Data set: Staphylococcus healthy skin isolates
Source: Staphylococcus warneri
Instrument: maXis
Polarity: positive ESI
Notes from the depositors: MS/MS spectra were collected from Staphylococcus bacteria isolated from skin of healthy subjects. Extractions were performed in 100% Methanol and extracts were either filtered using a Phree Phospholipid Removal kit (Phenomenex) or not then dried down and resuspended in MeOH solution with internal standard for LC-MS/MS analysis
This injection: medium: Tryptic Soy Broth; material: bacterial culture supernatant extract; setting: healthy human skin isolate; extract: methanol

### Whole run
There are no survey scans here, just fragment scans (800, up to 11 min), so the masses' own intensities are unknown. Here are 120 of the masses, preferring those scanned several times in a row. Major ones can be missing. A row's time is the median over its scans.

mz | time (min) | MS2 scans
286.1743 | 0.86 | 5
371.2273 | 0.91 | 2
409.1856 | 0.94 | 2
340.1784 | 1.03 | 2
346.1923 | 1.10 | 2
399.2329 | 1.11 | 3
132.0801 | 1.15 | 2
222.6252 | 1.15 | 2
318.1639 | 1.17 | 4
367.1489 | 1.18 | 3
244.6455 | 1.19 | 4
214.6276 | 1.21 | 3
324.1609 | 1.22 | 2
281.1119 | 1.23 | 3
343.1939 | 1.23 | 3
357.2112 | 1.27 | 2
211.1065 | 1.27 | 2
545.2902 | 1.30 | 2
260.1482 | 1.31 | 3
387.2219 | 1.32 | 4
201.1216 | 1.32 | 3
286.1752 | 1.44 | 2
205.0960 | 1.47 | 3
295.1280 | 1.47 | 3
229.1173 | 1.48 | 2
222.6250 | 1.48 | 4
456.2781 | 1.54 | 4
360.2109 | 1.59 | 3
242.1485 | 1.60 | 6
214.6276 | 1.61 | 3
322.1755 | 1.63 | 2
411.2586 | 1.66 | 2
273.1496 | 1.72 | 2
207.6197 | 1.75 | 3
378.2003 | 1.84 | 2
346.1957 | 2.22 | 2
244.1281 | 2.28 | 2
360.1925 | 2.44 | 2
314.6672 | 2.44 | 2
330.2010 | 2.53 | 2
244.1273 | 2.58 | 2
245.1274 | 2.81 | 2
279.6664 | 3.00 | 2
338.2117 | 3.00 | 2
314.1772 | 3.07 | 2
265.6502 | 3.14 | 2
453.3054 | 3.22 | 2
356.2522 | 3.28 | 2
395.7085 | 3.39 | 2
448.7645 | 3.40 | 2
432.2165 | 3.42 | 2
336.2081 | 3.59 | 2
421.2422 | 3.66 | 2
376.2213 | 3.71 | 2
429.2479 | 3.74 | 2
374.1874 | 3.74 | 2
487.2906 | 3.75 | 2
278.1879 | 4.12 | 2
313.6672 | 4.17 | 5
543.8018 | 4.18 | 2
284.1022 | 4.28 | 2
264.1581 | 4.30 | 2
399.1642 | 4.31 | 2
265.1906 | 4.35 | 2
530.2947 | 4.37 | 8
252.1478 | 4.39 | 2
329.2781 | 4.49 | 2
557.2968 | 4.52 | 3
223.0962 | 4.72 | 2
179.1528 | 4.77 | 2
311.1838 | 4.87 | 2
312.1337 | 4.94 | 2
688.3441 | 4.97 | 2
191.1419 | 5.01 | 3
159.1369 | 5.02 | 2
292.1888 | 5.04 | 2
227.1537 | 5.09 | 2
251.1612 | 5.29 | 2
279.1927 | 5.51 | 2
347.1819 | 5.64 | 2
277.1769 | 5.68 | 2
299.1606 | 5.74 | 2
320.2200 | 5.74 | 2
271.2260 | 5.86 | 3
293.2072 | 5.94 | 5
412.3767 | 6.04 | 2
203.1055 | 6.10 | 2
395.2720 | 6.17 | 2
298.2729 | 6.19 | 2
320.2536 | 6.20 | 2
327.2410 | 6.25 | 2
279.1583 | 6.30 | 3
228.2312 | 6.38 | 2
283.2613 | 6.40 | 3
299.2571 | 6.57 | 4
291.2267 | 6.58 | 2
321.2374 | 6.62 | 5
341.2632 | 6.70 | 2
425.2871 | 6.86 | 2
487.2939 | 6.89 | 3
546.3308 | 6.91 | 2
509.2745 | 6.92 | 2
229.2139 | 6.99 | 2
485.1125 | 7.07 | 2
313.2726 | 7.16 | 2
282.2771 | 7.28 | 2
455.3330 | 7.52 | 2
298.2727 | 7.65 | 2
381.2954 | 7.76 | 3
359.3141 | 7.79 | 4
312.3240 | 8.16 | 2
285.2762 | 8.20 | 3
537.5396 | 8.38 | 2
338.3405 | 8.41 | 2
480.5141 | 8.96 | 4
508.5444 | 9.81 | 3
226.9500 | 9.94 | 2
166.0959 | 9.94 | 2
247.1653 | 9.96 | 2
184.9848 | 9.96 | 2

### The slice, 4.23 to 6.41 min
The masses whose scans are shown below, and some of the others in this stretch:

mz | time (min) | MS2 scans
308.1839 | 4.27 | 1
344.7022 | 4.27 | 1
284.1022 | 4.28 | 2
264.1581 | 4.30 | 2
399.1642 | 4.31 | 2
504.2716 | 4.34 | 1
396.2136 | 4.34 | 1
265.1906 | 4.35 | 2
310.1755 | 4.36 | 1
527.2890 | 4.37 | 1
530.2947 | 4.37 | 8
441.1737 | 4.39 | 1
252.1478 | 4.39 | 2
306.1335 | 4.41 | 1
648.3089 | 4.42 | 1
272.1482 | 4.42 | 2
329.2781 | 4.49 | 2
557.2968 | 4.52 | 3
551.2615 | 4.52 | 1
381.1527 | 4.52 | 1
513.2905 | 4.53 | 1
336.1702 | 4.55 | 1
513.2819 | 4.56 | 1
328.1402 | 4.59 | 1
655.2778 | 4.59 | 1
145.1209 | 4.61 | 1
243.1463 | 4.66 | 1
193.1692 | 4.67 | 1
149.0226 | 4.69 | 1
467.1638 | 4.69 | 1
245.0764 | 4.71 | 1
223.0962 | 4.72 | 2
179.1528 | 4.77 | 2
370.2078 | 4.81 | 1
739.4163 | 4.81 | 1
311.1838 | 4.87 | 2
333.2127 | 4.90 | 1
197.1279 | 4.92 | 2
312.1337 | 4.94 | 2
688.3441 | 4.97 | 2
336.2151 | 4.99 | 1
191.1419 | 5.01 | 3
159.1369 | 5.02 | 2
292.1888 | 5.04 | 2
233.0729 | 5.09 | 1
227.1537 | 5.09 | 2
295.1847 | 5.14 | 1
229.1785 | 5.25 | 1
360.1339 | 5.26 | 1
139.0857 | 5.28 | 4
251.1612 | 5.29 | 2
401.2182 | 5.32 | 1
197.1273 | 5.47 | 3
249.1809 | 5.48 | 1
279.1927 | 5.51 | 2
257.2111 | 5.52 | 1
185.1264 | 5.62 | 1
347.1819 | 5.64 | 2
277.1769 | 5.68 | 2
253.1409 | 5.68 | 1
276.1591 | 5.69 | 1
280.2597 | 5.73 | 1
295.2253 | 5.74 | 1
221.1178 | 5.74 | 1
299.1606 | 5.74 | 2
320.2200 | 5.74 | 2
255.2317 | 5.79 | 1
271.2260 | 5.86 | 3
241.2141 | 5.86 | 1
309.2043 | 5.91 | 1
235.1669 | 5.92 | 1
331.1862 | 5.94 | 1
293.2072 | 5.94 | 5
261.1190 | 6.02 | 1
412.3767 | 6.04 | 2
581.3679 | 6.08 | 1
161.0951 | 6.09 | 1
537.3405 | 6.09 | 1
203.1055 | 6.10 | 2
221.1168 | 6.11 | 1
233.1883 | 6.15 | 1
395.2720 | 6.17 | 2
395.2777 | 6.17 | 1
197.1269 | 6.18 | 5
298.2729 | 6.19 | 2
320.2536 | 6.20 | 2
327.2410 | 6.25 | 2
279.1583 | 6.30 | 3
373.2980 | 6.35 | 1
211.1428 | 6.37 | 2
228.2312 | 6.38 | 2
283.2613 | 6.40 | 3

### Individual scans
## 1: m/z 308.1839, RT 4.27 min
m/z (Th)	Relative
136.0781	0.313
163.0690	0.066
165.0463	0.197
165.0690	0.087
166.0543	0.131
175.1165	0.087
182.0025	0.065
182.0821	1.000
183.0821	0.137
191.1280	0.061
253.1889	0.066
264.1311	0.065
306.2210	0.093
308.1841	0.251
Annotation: Ion C17H26NO4+, likely [M+H]+ of C17H25NO4; structure open. (p = 0.71).
Peak formulas, by exact mass:
308.1841 C17H26NO4+ (precursor)
191.1280 C9H19O4+
182.0821 C9H12NO3+
165.0690 C13H9+

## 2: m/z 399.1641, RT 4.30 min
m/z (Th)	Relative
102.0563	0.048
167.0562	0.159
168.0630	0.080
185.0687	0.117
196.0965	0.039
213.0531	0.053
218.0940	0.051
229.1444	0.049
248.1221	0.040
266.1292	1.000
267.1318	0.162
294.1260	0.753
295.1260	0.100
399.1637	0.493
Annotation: Ion C20H23N4O5+, likely [M+H]+ of C20H22N4O5; structure open. A better scan would help confirm this. (p = 0.92).
Candidates for C20H22N4O5 [M+H]+, with the chance of each:
CC(C)C(NC(=O)c1cc2c(cn1)[nH]c1ccccc12)C(=O)NC(CO)C(=O)O (in silico) (0.19)
something else (0.81)
Peak formulas, by exact mass:
295.1260 C14H19N2O5+
294.1260 C17H16N3O2+
266.1292 C16H16N3O+
213.0531 C13H9O3+
168.0630 C3H10N3O5+
167.0562 C6H7N4O2+
102.0563 C4H8NO2+

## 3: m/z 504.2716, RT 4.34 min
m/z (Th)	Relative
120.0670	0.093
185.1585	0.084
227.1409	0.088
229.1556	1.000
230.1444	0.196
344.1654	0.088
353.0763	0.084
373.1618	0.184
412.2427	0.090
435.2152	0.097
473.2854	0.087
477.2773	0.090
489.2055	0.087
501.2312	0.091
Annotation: Tentative composition C26H38N3O7+. A better scan would help confirm this. (p = 0.74).
Candidates for C26H37N3O7 [M+H]+, with the chance of each:
CCC(C)C(NC(=O)C1CCCN1C(=O)C(NC(=O)c1ccccc1OC(C)=O)C(C)CC)C(=O)O (0.12)
something else (0.88)
Peak formulas, by exact mass:
373.1618 C21H25O6+
344.1654 C23H22NO2+
229.1556 C11H21N2O3+
120.0670 C4H10NO3+

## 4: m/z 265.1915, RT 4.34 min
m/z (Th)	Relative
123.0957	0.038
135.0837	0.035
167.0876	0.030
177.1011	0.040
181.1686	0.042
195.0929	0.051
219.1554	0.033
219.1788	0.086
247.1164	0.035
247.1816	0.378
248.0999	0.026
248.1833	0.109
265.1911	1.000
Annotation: The ion is C15H25N2O2+. A better scan would help confirm this. (p = 0.90).
Candidates for C15H24N2O2 [M+H]+, with the chance of each:
Oxymatrine, O=C1CCCC2C3CCC[N+]4([O-])CCCC(CN12)C34 (0.07)
Lupanine N-oxide, O=C1CCCC2C3CC(CN12)C1CCCC[N+]1([O-])C3 (0.03)
something else (0.90)
Peak formulas, by exact mass:
265.1911 C15H25N2O2+ (precursor)
247.1816 C15H23N2O+ (H2O lost)
181.1686 C11H21N2+ (C4H4O2 lost)
177.1011 C10H13N2O+ (C5H12O lost)

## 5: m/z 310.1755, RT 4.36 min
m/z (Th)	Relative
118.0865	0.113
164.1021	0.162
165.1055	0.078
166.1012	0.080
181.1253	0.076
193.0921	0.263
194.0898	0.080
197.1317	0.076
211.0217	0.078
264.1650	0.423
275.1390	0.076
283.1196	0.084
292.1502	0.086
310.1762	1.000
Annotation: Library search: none. No formula scored well. Losses from the precursor: H2O + NH3 to 275.1390. By mass alone: 118.0865 C5H12NO2+.

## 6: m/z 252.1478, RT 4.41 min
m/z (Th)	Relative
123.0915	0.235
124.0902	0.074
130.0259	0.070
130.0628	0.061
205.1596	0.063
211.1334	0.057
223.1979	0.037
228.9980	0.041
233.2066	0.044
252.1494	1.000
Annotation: The ion is C16H18N3+. A better scan would help confirm this.

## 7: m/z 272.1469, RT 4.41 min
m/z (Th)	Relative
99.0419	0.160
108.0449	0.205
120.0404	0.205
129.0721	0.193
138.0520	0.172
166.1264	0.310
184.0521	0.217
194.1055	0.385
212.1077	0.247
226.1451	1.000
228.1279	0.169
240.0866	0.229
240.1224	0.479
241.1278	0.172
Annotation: Tentative composition C13H22NO5+. A better scan would help confirm this.

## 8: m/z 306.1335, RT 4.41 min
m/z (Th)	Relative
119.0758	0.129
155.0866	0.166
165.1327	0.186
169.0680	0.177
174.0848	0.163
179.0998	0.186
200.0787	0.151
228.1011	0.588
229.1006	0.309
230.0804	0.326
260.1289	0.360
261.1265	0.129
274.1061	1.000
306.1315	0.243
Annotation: Tentative composition C16H20NO5+. (p = 0.83).
Peak formulas, by exact mass:
306.1315 C16H20NO5+ (precursor)
274.1061 C15H16NO4+ (CH4O lost)
260.1289 C15H18NO3+ (CH2O2 lost)
230.0804 C13H12NO3+ (C3H8O2 lost)
228.1011 C14H14NO2+ (C2H6O3 lost)
155.0866 C12H11+

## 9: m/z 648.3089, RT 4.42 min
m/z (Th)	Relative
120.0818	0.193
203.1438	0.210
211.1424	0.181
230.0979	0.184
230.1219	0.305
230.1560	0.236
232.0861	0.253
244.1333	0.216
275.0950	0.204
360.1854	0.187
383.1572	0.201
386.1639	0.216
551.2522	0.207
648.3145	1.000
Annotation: Ion C31H43N7NaO7+, likely [M+Na]+ of C31H43N7O7; structure open. This ion alone may not settle the call. (p = 0.78).
Peak formulas, by exact mass:
648.3145 C31H43N7NaO7+ (precursor)
203.1438 C14H19O+
120.0818 C8H10N+

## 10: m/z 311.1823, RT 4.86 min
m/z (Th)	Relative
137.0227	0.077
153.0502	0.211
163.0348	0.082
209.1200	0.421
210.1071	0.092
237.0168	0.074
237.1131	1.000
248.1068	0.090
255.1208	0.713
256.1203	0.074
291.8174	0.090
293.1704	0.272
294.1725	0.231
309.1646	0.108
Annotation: Tentative composition C17H27O5+. A better scan would help confirm this. (p = 0.79).
Peak formulas, by exact mass:
255.1208 C13H19O5+ (C4H8 lost)
237.1131 C13H17O4+ (C4H10O lost)
137.0227 C7H5O3+

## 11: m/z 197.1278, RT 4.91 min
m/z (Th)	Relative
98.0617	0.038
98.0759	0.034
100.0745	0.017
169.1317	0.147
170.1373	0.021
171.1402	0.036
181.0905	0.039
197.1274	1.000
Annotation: Tentative composition C10H17N2O2+. (p = 0.51).
Candidates for C10H16N2O2 [M+H]+, with the chance of each:
3-cyclopropyl-6-propan-2-ylpiperazine-2,5-dione, CC(C)C1NC(=O)C(C2CC2)NC1=O (0.12)
something else (0.88)
Peak formulas, by exact mass:
197.1274 C10H17N2O2+ (precursor)
169.1317 C9H17N2O+ (CO lost)
100.0745 C5H10NO+ (C5H7NO lost)
98.0617 C5H8NO+ (C5H9NO lost)

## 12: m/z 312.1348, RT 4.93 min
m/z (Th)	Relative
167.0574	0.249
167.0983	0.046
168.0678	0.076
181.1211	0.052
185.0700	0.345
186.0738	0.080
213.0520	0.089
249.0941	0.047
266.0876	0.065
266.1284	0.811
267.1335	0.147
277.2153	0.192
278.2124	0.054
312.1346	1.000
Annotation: Tentative composition C17H18N3O3+. (p = 0.59).
Peak formulas, by exact mass:
312.1346 C17H18N3O3+ (precursor)
266.1284 C16H16N3O+ (CH2O2 lost)
185.0700 C11H9N2O+

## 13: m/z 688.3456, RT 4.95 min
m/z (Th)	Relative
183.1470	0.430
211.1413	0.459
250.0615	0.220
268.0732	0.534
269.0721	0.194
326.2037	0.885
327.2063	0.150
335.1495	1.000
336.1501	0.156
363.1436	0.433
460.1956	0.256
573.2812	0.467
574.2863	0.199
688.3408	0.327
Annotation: Tentative composition C36H46N7O7+. (p = 0.51).
Peak formulas, by exact mass:
688.3408 C36H46N7O7+ (precursor)
250.0615 C14H8N3O2+

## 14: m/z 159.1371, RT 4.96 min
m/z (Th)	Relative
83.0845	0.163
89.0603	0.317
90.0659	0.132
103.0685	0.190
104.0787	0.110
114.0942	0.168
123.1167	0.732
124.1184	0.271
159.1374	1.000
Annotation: Tentative composition C9H19O2+. (p = 0.74).
Candidates for C9H18O2 [M+H]+, with the chance of each:
6-methyloct-6-ene-2,5-diol, CC=C(C)C(O)CCC(C)O (0.12)
5-ethylhept-4-ene-1,2-diol, CCC(=CCC(O)CO)CC (0.04)
something else (0.84)
Peak formulas, by exact mass:
159.1374 C9H19O2+ (precursor)
123.1167 C9H15+ (2 H2O lost)
83.0845 C6H11+ (C3H8O2 lost)

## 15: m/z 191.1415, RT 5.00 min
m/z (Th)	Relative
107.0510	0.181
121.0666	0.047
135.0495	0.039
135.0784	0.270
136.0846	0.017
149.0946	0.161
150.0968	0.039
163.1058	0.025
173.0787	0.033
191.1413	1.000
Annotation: The ion is C13H19O+. A better scan would help confirm this. (p = 0.97).
Peak formulas, by exact mass:
191.1413 C13H19O+ (precursor)
149.0946 C10H13O+ (C3H6 lost)
135.0784 C9H11O+ (C4H8 lost)

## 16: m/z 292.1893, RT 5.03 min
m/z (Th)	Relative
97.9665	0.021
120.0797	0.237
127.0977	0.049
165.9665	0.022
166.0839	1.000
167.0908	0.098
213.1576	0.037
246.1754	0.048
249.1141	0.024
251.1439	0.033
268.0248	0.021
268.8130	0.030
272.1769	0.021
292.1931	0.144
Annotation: The ion is C17H26NO3+. A better scan would help confirm this. Some main peaks are unassigned, so the spectrum may be mixed.

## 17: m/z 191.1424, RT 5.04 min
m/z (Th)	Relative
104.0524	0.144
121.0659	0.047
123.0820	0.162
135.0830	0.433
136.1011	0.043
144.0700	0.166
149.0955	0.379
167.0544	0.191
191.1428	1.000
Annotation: The ion is C13H19O+. A better scan would help confirm this.

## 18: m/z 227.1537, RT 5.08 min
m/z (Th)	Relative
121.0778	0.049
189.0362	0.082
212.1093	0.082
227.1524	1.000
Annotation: Tentative composition C15H19N2+. A better scan would help confirm this.

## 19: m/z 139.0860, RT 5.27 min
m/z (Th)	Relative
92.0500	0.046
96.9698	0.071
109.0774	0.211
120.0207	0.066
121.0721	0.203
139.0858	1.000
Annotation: Ion C7H11N2O+, likely [M+H]+ of C7H10N2O; structure open.

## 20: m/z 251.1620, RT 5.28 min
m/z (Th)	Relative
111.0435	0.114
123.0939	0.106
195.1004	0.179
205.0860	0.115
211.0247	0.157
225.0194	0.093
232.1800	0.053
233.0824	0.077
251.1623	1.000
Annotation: Tentative composition C15H23O3+. A better scan would help confirm this.

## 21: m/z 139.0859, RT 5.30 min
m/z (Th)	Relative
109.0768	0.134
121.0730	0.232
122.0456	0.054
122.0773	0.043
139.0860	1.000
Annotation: The ion is C7H11N2O+. A better scan would help confirm this.

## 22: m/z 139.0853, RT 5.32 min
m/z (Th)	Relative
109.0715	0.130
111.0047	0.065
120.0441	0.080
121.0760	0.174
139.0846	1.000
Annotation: The ion is C7H11N2O+. A better scan would help confirm this.

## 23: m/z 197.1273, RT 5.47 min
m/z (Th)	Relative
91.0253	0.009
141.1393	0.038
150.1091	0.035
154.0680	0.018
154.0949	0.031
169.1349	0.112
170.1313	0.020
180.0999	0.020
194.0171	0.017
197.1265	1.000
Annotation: Tentative composition C10H17N2O2+. (p = 0.51).
Peak formulas, by exact mass:
197.1265 C10H17N2O2+ (precursor)
180.0999 C10H14NO2+ (NH3 lost)
169.1349 C9H17N2O+ (CO lost)
141.1393 C8H17N2+ (C2O2 lost)

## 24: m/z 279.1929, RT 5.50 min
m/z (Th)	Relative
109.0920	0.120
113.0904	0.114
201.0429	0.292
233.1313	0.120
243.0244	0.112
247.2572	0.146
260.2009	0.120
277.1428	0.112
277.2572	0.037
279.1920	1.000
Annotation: Tentative composition C20H24N+. The selected precursor is its M+1 isotope peak.

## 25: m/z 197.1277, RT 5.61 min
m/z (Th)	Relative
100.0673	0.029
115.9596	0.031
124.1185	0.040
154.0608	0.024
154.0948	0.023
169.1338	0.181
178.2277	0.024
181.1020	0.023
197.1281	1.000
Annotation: The ion is C10H17N2O2+. A better scan would help confirm this.

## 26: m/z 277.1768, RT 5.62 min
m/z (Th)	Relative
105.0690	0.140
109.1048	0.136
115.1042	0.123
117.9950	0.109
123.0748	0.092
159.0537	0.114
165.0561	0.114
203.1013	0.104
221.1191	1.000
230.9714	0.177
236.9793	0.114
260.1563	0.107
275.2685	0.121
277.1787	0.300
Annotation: Tentative composition C17H25O3+. A better scan would help confirm this. (p = 0.78).
Peak formulas, by exact mass:
277.1787 C17H25O3+ (precursor)
221.1191 C13H17O3+ (C4H8 lost)
165.0561 C9H9O3+
105.0690 C8H9+

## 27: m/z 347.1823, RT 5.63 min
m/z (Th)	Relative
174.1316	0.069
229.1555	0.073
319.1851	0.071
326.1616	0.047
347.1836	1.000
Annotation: Ion C18H28NaO5+, likely [M+Na]+ of C18H28O5; structure open. This ion alone may not settle the call. (p = 0.78).
Peak formulas, by exact mass:
347.1836 C18H28NaO5+ (precursor)
319.1851 C17H28NaO4+ (CO lost)
229.1555 C14H22NaO+

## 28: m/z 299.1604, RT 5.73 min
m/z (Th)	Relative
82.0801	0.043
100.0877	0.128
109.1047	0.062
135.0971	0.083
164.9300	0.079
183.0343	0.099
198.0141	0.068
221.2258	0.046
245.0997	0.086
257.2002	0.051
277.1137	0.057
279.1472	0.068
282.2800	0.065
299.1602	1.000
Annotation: Tentative composition C17H24NaO3+. This ion alone may not settle the call.

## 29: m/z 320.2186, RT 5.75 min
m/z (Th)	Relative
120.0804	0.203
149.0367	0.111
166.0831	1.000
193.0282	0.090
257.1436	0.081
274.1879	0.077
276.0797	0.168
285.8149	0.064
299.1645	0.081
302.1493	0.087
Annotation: Tentatively Phe-C10:0, CCCCCCCCCC(=O)NC(Cc1ccccc1)C(=O)O (C19H29NO3, [M+H]+). Some main peaks are unassigned, so the spectrum may be mixed.

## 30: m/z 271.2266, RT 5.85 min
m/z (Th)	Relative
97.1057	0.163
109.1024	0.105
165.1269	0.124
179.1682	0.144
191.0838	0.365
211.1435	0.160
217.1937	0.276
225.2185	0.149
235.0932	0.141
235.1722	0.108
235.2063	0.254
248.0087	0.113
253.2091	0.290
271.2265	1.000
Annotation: Tentative composition C16H31O3+. A better scan would help confirm this.

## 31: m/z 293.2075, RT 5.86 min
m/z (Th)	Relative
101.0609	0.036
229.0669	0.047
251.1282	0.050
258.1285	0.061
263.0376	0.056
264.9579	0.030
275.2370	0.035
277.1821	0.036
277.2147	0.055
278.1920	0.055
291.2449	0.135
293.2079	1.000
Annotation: Tentative composition C18H29O3+. A better scan would help confirm this.

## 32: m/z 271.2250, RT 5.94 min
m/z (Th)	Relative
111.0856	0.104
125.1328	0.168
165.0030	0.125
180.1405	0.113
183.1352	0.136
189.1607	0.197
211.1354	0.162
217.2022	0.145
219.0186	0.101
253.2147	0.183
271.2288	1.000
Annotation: Tentative composition C16H31O3+. A better scan would help confirm this.

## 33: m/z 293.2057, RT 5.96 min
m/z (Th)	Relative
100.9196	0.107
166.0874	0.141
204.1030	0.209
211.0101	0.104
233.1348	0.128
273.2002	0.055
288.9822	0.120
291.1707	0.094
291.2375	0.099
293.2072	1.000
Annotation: Tentative composition C16H30NaO3+. This ion alone may not settle the call.

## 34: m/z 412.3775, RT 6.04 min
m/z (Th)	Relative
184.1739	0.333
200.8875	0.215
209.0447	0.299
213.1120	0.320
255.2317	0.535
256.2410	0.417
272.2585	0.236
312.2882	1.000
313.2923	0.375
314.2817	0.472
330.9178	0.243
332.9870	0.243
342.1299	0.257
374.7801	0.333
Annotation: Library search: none. Ranked ion formulas (unconfirmed): C25H50NO3+ 0.53. If right, neutral C25H49NO3, [M+H]+. Under C25H50NO3+: fragment formulas: 314.2817 C22H36N+, 312.2882 C19H38NO2+, 272.2585 C16H34NO2+, 255.2317 C16H31O2+.

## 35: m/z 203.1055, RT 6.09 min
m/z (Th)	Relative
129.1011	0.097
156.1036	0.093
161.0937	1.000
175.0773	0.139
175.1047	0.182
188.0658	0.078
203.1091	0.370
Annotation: The ion is C13H15O2+. A better scan would help confirm this. Some main peaks are unassigned, so the spectrum may be mixed.

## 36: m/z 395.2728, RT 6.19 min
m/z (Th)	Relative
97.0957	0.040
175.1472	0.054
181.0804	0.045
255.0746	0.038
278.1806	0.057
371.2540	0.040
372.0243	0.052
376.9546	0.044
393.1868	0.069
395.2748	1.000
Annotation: Tentative composition C21H40NaO5+. This ion alone may not settle the call.

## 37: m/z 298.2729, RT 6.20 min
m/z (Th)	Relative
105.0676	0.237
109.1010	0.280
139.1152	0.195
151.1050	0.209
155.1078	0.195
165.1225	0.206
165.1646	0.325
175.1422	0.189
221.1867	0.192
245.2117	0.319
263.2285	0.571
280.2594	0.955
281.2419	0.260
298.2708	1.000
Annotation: Tentative composition C18H36NO2+. Some main peaks are unassigned, so the spectrum may be mixed.

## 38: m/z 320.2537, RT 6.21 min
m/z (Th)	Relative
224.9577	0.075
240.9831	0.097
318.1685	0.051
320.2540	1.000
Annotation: Tentative composition C18H35NNaO2+. This ion alone may not settle the call.

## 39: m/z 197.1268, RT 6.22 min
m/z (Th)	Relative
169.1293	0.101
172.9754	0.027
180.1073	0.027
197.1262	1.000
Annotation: The ion is C10H17N2O2+. A better scan would help confirm this.

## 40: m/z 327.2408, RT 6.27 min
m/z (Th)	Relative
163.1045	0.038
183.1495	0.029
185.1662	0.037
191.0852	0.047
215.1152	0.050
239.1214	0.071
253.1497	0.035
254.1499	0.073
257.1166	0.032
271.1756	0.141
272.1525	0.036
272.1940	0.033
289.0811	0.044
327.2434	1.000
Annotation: Tentative composition C21H31N2O+. A better scan would help confirm this.

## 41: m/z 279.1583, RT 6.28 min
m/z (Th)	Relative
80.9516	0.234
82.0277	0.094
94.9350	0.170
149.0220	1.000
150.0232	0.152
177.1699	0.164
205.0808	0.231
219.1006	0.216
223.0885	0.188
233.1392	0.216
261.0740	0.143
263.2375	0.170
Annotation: Tentatively Dibutyl phthalate, CCCCOC(=O)c1ccccc1C(=O)OCCCC or a related isomer (C16H22O4, [M+H]+). Some main peaks are unassigned, so the spectrum may be mixed.

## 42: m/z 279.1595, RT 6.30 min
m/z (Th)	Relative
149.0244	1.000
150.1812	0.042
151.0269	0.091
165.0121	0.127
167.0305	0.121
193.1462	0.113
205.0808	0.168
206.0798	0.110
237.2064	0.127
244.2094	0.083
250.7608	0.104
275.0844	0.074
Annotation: Ion C16H23O4+, likely [M+H]+ of C16H22O4; structure open. (p = 0.86). Class: Benzene and substituted derivatives.
Candidates for C16H22O4 [M+H]+, with the chance of each:
Dibutyl phthalate, CCCCOC(=O)c1ccccc1C(=O)OCCCC (0.29)
Octyl hydrogen phthalate, CCCCCCCCOC(=O)c1ccccc1C(=O)O (0.06)
Diisobutyl phthalate, CC(C)COC(=O)c1ccccc1C(=O)OCC(C)C (0.04)
something else (0.61)
Peak formulas, by exact mass:
149.0244 C8H5O3+

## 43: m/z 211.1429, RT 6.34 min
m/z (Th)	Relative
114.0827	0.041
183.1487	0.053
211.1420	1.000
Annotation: Ion C11H19N2O2+, likely [M+H]+ of C11H18N2O2; structure open. (p = 0.71). Class: Carboxylic acids and derivatives. A better scan would help confirm this.
Peak formulas, by exact mass:
211.1420 C11H19N2O2+ (precursor)
183.1487 C10H19N2O+ (CO lost)

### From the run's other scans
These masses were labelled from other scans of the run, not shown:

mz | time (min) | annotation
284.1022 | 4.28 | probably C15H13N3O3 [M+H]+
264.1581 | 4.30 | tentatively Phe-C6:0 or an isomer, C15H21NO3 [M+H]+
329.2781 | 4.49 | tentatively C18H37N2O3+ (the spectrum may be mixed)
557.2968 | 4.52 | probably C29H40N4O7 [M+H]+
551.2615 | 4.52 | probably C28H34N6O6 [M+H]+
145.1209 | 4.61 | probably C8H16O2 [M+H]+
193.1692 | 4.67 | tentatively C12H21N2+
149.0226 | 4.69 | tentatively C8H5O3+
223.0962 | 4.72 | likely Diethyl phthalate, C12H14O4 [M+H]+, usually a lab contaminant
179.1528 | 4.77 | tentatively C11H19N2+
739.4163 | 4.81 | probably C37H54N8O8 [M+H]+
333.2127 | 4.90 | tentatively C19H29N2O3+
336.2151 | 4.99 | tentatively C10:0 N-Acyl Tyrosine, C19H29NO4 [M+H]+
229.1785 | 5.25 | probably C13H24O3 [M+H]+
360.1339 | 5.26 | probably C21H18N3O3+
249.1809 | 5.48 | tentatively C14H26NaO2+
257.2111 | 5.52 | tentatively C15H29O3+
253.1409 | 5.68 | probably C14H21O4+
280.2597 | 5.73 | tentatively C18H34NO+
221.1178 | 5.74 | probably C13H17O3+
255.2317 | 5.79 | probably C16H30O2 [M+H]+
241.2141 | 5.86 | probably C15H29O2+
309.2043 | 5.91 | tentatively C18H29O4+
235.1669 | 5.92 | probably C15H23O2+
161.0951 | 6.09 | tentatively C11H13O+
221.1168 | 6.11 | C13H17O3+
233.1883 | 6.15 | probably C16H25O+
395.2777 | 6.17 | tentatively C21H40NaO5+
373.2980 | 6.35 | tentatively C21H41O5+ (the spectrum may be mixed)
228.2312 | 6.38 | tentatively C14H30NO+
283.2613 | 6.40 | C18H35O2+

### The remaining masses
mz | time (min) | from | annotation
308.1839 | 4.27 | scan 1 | probably C17H25NO4 [M+H]+
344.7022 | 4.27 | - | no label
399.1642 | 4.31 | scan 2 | probably C20H22N4O5 [M+H]+
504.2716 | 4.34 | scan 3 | tentatively C26H38N3O7+
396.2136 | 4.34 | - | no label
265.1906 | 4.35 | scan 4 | probably C15H25N2O2+
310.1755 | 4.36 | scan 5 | no label
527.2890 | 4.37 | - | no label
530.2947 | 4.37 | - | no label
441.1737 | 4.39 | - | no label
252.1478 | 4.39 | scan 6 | probably C16H18N3+
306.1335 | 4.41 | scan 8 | tentatively C16H20NO5+
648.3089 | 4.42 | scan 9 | probably C31H43N7O7 [M+Na]+
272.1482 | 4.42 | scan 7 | tentatively C13H22NO5+
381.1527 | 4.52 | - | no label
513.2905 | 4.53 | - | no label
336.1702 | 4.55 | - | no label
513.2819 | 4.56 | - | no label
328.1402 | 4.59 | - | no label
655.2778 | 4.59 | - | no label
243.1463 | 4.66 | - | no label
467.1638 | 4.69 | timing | probably [2M+Na]+ of the molecule that gives 223.0962 (likely Diethyl phthalate), usually a lab contaminant
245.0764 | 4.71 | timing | probably [M+Na]+ of the molecule that gives 223.0962 (likely Diethyl phthalate), usually a lab contaminant
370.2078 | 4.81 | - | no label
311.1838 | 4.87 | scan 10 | tentatively C17H27O5+
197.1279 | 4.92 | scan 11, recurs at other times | tentatively C10H17N2O2+ (perhaps background, or a peak's tail)
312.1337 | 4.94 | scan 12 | tentatively C17H18N3O3+
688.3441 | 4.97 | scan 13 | tentatively C36H46N7O7+
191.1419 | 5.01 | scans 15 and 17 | probably C13H19O+
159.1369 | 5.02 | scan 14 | tentatively C9H19O2+
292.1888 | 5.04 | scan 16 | probably C17H26NO3+ (the spectrum may be mixed)
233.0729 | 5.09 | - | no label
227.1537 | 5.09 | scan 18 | tentatively C15H19N2+
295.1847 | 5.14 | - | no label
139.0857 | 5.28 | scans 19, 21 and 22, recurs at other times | probably C7H10N2O [M+H]+ (perhaps background, or a peak's tail)
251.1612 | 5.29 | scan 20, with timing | tentatively C15H23O3+, though it may just be [M+Na]+ of the molecule that gives 229.1785 (C13H24O3)
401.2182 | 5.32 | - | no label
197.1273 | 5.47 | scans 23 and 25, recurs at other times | tentatively C10H17N2O2+ (perhaps background, or a peak's tail)
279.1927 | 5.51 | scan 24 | perhaps an isotope peak of C20H24N+
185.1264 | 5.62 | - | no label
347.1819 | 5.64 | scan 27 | probably C18H28O5 [M+Na]+
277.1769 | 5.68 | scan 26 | tentatively C17H25O3+
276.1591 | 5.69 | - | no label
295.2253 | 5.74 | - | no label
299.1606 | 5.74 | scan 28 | tentatively C17H24NaO3+
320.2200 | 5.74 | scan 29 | tentatively Phe-C10:0, C19H29NO3 [M+H]+ (the spectrum may be mixed)
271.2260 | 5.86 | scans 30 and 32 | tentatively C16H31O3+
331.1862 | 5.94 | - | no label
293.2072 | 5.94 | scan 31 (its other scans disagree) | tentatively C18H29O3+
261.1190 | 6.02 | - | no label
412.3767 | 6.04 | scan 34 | no label
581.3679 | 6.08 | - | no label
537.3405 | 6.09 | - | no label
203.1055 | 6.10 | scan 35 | probably C13H15O2+ (the spectrum may be mixed)
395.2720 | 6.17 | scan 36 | tentatively C21H40NaO5+
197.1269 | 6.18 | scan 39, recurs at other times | probably C10H17N2O2+ (perhaps background, or a peak's tail)
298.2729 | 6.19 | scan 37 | tentatively C18H36NO2+ (the spectrum may be mixed)
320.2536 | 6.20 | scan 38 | tentatively C18H35NNaO2+
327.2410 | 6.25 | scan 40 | tentatively C21H31N2O+
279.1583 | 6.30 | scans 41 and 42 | tentatively Dibutyl phthalate or an isomer, C16H22O4 [M+H]+ (the spectrum may be mixed), usually a lab contaminant
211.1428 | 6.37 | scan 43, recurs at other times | probably C11H18N2O2 [M+H]+ (perhaps background, or a peak's tail)

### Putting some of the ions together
- At 4.72 min, 3 masses probably come from one molecule, likely Diethyl phthalate (C12H14O4), usually a lab contaminant: 223.0962 [M+H]+, 245.0764 [M+Na]+ and 467.1638 [2M+Na]+.